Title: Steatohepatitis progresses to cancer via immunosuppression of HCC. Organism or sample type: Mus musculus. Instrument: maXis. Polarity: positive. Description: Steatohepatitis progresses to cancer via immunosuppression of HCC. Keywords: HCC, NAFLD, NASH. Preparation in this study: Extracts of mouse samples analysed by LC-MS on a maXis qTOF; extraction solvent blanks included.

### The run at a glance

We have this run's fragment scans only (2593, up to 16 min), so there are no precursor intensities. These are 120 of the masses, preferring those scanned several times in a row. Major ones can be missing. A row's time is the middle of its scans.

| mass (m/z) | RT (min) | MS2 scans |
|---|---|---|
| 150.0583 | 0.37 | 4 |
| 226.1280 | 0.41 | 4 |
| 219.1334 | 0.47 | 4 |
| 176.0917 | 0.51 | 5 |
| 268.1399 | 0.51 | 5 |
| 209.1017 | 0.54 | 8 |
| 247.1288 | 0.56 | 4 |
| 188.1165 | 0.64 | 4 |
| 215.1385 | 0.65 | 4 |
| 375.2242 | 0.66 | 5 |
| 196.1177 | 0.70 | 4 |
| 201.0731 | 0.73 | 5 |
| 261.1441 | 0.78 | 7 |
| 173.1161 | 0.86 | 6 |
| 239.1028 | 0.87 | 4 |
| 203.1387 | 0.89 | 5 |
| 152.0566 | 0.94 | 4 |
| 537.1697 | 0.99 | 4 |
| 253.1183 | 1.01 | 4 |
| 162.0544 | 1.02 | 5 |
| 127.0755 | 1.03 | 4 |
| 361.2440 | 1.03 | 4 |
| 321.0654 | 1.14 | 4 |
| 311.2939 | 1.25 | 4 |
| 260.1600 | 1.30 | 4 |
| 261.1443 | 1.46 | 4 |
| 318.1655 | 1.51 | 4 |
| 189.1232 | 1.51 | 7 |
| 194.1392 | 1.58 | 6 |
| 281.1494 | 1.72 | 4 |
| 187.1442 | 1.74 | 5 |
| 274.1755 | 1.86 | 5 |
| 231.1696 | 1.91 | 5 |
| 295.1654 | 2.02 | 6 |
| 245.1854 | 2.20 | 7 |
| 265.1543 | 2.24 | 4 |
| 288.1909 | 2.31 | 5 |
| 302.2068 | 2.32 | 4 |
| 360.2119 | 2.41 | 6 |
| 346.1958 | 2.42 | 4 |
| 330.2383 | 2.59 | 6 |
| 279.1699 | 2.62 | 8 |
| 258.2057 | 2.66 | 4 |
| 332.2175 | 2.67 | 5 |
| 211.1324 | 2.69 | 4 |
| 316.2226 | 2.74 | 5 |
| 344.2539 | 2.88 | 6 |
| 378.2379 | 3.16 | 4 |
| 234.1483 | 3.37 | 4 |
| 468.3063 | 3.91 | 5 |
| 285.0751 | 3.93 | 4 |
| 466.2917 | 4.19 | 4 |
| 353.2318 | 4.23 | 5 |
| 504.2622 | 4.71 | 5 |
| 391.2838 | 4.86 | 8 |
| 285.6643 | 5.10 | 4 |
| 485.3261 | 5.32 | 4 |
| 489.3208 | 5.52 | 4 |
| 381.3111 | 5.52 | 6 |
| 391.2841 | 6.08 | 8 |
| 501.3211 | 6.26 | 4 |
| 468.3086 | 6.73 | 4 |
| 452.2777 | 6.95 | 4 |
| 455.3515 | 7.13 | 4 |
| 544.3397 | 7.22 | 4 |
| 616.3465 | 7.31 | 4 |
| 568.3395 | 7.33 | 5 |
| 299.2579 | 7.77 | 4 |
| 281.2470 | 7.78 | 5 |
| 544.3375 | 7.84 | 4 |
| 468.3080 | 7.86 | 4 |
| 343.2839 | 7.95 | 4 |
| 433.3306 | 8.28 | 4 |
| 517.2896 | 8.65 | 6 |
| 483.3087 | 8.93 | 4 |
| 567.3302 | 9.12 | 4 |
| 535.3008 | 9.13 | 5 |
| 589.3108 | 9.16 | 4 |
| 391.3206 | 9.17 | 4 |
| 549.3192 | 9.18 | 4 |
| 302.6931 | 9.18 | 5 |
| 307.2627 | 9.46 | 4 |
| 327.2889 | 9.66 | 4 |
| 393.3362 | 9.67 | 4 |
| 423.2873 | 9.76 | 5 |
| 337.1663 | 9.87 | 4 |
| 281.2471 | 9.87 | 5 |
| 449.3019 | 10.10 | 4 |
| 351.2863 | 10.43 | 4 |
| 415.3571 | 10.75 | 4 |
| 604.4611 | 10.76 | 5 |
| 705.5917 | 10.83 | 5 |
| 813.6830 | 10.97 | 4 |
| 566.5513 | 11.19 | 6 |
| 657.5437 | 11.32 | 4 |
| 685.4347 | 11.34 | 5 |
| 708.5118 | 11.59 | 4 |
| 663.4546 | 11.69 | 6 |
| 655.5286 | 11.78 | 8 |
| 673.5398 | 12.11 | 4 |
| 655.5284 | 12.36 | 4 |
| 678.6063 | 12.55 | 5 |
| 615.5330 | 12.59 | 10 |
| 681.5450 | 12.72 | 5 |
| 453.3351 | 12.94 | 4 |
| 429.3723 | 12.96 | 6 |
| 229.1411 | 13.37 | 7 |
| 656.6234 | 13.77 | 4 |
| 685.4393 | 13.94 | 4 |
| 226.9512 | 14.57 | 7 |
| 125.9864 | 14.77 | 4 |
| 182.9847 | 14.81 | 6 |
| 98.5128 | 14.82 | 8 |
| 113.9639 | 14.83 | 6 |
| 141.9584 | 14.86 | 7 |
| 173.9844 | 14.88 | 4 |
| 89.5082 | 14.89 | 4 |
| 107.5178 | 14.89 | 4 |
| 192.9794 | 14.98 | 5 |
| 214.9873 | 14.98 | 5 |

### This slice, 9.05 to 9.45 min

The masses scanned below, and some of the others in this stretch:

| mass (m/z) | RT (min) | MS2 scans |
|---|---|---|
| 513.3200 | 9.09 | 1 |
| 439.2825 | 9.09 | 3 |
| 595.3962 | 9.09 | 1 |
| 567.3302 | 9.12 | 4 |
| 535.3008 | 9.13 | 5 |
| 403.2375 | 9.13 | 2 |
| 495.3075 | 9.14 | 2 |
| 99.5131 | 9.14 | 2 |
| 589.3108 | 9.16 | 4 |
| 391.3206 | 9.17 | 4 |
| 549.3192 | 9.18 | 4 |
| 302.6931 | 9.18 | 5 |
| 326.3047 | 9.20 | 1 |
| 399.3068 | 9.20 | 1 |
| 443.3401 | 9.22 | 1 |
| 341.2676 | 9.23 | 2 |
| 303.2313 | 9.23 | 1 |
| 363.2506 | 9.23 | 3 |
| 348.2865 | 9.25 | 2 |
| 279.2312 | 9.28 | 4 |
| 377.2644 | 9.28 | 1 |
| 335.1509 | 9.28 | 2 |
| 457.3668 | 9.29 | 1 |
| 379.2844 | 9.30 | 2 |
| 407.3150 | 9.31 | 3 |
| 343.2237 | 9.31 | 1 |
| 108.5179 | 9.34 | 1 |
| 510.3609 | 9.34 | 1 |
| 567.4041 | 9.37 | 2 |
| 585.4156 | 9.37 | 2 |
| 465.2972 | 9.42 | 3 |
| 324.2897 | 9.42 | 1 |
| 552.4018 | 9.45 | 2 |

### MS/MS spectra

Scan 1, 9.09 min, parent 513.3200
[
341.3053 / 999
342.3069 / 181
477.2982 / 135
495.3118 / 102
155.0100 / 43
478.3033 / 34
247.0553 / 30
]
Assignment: Probably LPG 18:0, C24H49O9P, as [M+H]+. Estimated probability 0.76.
Peak assignments:
m/z 477.2982 C24H46O7P+ (loss of 2 H2O)
m/z 341.3053 C21H41O3+
m/z 155.0100 C3H8O5P+

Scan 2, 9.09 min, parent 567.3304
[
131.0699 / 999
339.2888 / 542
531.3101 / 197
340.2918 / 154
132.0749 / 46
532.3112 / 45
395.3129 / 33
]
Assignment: Tentative composition C27H52O10P+. This ion alone may not settle the call. Estimated probability 0.74.
Peak assignments:
m/z 531.3101 C27H48O8P+ (loss of 2 H2O)
m/z 339.2888 C21H39O3+
m/z 131.0699 C6H11O3+

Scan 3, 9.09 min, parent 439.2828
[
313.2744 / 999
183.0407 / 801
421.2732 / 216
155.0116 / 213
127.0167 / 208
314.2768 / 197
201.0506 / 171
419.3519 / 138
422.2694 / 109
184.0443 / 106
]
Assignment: Ion C21H44O7P+, likely [M+H]+ of C21H43O7P; structure open. Estimated probability 0.79. Class: Glycerophospholipids. A better scan would help confirm this.
Peak assignments:
m/z 313.2744 C19H37O3+
m/z 183.0407 C5H12O5P+
Possible structures for C21H43O7P [M+H]+ (probability):
CCCCCCCCCCCCCCCC(=O)OCC(O)COP(=O)(O)OCC, p=31%
CCCCCCCCCCCCCCCC(=O)OCC(O)COP(=O)(OC)OC, p=13%
none of these, p=56%

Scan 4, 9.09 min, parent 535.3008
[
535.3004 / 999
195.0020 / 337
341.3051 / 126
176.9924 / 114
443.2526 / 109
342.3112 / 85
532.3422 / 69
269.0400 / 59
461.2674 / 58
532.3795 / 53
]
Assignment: Comes out with scan 1, and the two masses fit one molecule, C24H49O9P, as [M+H]+ there and [M+Na]+ here. A weak lead: LPG 18:0, C24H49O9P, [M+Na]+. Estimated probability 0.58.
Peak assignments:
m/z 535.3004 C24H49NaO9P+ precursor
m/z 461.2674 C23H42O7P+
m/z 443.2526 C21H41NaO6P+ (loss of C3H8O3)
m/z 341.3051 C21H41O3+
m/z 269.0400 C6H15NaO8P+
m/z 195.0020 C3H9NaO6P+
m/z 176.9924 C3H7NaO5P+

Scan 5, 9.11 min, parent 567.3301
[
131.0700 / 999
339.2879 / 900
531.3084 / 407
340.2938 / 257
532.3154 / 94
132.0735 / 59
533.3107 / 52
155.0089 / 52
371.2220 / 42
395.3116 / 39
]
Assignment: Tentative composition C27H52O10P+. This ion alone may not settle the call. Estimated probability 0.78.
Peak assignments:
m/z 531.3084 C27H48O8P+ (loss of 2 H2O)
m/z 339.2879 C21H39O3+
m/z 131.0700 C6H11O3+

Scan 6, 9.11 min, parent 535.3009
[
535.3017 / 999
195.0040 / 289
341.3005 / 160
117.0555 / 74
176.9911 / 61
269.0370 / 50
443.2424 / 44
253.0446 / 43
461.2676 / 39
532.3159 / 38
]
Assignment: Comes out with scan 1, and the two masses fit one molecule, C24H49O9P, as [M+H]+ there and [M+Na]+ here. The ion is then C24H49NaO9P+.

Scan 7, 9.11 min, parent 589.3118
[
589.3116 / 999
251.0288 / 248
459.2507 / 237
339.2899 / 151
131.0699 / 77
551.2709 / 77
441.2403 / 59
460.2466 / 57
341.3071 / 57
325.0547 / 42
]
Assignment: Tentative composition C27H51NaO10P+. A better scan would help confirm this. Estimated probability 0.79.
Peak assignments:
m/z 589.3116 C27H51NaO10P+ precursor
m/z 459.2507 C23H40O7P+
m/z 339.2899 C21H39O3+
m/z 251.0288 C6H13NaO7P+
m/z 131.0699 C6H11O3+

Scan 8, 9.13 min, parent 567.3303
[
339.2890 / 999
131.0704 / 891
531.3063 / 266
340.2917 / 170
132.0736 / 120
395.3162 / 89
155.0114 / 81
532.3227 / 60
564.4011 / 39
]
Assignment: Tentative composition C27H52O10P+. This ion alone may not settle the call. Estimated probability 0.78.
Peak assignments:
m/z 531.3063 C27H48O8P+ (loss of 2 H2O)
m/z 395.3162 C24H43O4+
m/z 339.2890 C21H39O3+
m/z 131.0704 C6H11O3+

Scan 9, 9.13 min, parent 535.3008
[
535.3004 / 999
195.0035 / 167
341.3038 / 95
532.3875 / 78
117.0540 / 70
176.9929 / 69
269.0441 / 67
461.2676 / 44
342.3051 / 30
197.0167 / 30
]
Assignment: Comes out with scan 1, and together they fit one molecule, C24H49O9P, as [M+H]+ there and [M+Na]+ here. A weak lead: LPG 18:0, C24H49O9P, [M+Na]+. Estimated probability 0.58.
Peak assignments:
m/z 461.2676 C23H42O7P+
m/z 341.3038 C21H41O3+
m/z 195.0035 C3H9NaO6P+
m/z 176.9929 C3H7NaO5P+
m/z 117.0540 C5H9O3+

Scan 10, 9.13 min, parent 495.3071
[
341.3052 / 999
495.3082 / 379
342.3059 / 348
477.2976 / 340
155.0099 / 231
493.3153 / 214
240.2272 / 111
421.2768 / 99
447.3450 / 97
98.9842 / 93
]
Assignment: Appears at about the same time as scan 1, and together they fit one molecule, C24H49O9P, as [M+H]+ there and [M+H-H2O]+ here. That would make the ion C24H48O8P+.
Peak assignments:
m/z 495.3082 C24H48O8P+ precursor
m/z 477.2976 C24H46O7P+ (loss of H2O)
m/z 341.3052 C21H41O3+
m/z 155.0099 C3H8O5P+
m/z 98.9842 H4O4P+

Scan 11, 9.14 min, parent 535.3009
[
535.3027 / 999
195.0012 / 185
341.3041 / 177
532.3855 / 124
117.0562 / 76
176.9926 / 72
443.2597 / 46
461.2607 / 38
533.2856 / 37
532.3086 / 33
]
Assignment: Comes out with scan 1, and together they fit one molecule, C24H49O9P, as [M+H]+ there and [M+Na]+ here. The ion is then C24H49NaO9P+.

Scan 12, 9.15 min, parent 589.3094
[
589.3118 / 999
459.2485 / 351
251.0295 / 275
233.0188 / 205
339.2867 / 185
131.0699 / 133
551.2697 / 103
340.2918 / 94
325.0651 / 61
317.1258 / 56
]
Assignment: Tentative composition C27H51NaO10P+. Estimated probability 0.81. Class: Glycerophospholipids.
Peak assignments:
m/z 589.3118 C27H51NaO10P+ precursor
m/z 339.2867 C19H40NaO3+
m/z 325.0651 C9H19NaO9P+
m/z 251.0295 C6H13NaO7P+
m/z 233.0188 C6H11NaO6P+
m/z 131.0699 C6H11O3+

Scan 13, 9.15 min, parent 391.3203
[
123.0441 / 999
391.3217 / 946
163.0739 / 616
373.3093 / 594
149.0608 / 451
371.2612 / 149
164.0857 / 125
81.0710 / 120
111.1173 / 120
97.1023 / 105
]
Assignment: Tentative composition C25H43O3+. Estimated probability 0.89.
Peak assignments:
m/z 391.3217 C25H43O3+ precursor
m/z 373.3093 C25H41O2+ (loss of H2O)
m/z 123.0441 C7H7O2+
m/z 111.1173 C8H15+

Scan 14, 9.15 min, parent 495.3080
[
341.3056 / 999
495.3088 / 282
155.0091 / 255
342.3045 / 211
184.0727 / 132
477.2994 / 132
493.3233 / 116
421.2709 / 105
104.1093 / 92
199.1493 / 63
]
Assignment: Elutes with scan 1, and together they fit one molecule, C24H49O9P, as [M+H]+ there and [M+H-H2O]+ here. That would make the ion C24H48O8P+.
Peak assignments:
m/z 495.3088 C24H48O8P+ precursor
m/z 477.2994 C24H46O7P+ (loss of H2O)
m/z 421.2709 C21H42O6P+ (loss of C3H6O2)
m/z 341.3056 C21H41O3+

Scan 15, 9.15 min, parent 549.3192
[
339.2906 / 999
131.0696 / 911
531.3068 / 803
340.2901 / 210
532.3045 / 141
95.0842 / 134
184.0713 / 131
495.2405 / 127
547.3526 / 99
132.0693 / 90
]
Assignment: Losses from the precursor: H2O to 531.3068. No confident formula. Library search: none.

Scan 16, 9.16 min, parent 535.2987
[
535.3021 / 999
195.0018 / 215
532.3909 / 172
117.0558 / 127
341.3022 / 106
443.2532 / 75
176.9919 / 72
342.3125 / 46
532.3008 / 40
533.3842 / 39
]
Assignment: Comes out with scan 1, and the two masses fit one molecule, C24H49O9P, as [M+H]+ there and [M+Na]+ here. The ion is then C24H49NaO9P+.

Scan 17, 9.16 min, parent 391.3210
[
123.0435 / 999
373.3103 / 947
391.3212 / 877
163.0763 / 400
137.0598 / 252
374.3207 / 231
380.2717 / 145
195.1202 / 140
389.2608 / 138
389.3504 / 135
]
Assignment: Tentative composition C25H43O3+. Estimated probability 0.83.
Peak assignments:
m/z 391.3212 C25H43O3+ precursor
m/z 373.3103 C25H41O2+ (loss of H2O)
m/z 137.0598 C8H9O2+
m/z 123.0435 C7H7O2+

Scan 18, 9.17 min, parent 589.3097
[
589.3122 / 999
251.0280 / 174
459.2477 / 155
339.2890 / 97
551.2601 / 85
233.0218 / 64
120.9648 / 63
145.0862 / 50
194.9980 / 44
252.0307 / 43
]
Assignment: Tentative composition C27H51NaO10P+.

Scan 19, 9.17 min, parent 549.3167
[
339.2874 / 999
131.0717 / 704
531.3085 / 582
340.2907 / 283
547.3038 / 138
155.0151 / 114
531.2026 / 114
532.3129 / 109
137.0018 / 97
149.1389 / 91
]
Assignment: By mass alone: 149.1389 C5H17N4O+. No confident formula. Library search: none.

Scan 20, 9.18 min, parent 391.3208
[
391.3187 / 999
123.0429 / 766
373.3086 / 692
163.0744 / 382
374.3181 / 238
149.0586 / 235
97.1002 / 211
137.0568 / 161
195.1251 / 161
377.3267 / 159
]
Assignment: Tentative composition C25H43O3+.

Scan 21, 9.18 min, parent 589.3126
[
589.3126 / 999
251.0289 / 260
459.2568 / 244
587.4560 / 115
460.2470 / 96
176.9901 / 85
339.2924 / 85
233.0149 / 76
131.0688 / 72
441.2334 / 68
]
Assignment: Tentative composition C27H51NaO10P+. A better scan would help confirm this.

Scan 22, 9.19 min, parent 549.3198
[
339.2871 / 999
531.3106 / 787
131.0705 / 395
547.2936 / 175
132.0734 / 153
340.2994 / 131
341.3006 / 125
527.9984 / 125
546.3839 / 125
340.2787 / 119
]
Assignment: Losses from the precursor: H2O to 531.3106. By mass alone: 131.0705 C6H11O3+. No confident formula. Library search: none.

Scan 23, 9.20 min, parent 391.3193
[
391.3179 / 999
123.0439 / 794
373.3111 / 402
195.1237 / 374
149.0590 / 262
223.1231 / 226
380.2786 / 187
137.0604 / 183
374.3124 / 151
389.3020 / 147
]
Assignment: By mass alone: 137.0604 C8H9O2+, 123.0439 C7H7O2+. No confident formula. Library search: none.

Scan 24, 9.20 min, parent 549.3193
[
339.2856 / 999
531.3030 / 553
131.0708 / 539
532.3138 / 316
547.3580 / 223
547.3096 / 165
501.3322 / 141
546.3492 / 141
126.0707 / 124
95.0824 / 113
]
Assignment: By mass alone: 131.0708 C6H11O3+. No confident formula. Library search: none.

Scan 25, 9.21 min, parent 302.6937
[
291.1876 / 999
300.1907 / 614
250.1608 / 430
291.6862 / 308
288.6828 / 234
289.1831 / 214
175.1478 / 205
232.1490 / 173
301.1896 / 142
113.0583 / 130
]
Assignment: No confident formula. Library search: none.

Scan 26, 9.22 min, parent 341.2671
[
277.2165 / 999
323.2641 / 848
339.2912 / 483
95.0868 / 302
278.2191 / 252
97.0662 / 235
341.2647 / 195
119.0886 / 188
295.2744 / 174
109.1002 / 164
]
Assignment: Tentative composition C20H37O4+. A better scan would help confirm this.

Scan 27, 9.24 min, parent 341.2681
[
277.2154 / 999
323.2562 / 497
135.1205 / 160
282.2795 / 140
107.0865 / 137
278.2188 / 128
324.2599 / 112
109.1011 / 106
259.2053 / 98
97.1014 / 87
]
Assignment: Tentative composition C20H37O4+. A better scan would help confirm this.

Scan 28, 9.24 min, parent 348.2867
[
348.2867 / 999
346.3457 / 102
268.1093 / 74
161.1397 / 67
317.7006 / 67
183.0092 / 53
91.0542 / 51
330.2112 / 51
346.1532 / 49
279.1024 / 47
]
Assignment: Composition C20H39NNaO2+; not identified further. This ion alone may not settle the call.

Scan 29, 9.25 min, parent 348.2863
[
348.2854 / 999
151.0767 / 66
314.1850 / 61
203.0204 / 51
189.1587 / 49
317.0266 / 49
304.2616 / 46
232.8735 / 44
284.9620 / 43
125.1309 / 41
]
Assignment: Tentative composition C20H39NNaO2+. This ion alone may not settle the call.

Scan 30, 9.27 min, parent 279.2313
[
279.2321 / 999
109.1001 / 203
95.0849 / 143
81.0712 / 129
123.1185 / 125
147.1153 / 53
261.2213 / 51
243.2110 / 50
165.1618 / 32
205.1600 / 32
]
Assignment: Composition C18H31O2+; not identified further. A better scan would help confirm this.

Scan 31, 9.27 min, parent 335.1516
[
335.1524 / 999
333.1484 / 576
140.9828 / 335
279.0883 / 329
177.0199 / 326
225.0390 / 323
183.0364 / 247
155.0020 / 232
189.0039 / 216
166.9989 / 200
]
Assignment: Losses from the precursor: C4H8 to 279.0883. No confident formula. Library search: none.

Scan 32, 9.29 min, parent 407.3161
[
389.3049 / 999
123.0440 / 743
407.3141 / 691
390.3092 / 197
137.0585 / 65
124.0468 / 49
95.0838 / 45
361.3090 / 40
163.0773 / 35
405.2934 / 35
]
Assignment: Composition C25H43O4+; not identified further. A better scan would help confirm this. Estimated probability 0.96.
Peak assignments:
m/z 407.3141 C25H43O4+ precursor
m/z 389.3049 C25H41O3+ (loss of H2O)
m/z 361.3090 C24H41O2+ (loss of CH2O2)
m/z 123.0440 C7H7O2+

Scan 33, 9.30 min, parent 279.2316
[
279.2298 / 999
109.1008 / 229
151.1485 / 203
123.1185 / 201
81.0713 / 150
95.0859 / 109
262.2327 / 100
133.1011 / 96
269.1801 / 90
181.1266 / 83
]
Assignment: By mass alone: 151.1485 C11H19+, 133.1011 C10H13+, 109.1008 C8H13+, 95.0859 C7H11+. No confident formula. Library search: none.

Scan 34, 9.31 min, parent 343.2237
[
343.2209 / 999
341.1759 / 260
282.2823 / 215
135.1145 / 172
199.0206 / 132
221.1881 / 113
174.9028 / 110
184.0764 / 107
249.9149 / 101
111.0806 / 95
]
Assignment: By mass alone: 111.0806 C7H11O+. No confident formula. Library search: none.

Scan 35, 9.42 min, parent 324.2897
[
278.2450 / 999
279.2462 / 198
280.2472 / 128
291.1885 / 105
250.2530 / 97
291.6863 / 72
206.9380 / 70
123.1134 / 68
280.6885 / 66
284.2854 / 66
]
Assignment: Tentative composition C20H38NO2+. Much of the strong signal is not assigned to this ion.

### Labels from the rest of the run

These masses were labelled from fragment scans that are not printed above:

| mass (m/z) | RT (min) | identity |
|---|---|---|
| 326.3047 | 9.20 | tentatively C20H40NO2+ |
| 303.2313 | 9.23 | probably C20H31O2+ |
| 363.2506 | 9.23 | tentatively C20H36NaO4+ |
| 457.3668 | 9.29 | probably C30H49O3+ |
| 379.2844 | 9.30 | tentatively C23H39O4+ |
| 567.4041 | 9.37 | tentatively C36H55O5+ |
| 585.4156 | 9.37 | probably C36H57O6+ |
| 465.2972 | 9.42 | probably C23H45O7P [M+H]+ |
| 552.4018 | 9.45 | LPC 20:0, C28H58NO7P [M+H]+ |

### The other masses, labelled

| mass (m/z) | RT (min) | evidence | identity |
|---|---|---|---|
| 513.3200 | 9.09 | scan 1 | likely LPG 18:0, C24H49O9P [M+H]+ |
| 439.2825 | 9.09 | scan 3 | probably C21H43O7P [M+H]+ |
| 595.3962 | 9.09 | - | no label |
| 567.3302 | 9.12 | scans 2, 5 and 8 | tentatively C27H52O10P+ |
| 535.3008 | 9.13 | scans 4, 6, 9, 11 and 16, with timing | probably [M+Na]+ of the molecule that gives 513.3200 (likely LPG 18:0) |
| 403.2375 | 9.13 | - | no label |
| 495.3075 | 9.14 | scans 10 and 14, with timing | probably [M+H-H2O]+ of the molecule that gives 513.3200 (likely LPG 18:0) |
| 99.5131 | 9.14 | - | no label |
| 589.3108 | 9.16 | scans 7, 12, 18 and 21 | tentatively C27H51NaO10P+ |
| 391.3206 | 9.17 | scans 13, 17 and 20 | tentatively C25H43O3+ |
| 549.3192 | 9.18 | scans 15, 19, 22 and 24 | no label |
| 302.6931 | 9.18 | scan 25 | no label |
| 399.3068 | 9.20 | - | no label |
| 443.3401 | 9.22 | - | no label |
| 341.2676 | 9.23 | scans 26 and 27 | tentatively C20H37O4+ |
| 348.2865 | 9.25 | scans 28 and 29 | probably C20H39NNaO2+ |
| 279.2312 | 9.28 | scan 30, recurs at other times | probably C18H31O2+ (perhaps background, or a peak's tail) |
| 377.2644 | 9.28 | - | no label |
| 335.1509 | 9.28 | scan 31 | no label |
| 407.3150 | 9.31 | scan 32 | probably C25H43O4+ |
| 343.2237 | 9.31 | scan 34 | no label |
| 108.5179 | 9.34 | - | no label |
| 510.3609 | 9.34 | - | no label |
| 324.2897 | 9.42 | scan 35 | tentatively C20H38NO2+ (the spectrum may be mixed) |

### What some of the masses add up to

- At 9.09 min, 3 masses probably come from one molecule, likely LPG 18:0 (C24H49O9P): 513.3200 [M+H]+, 535.3008 [M+Na]+ and 495.3075 [M+H-H2O]+.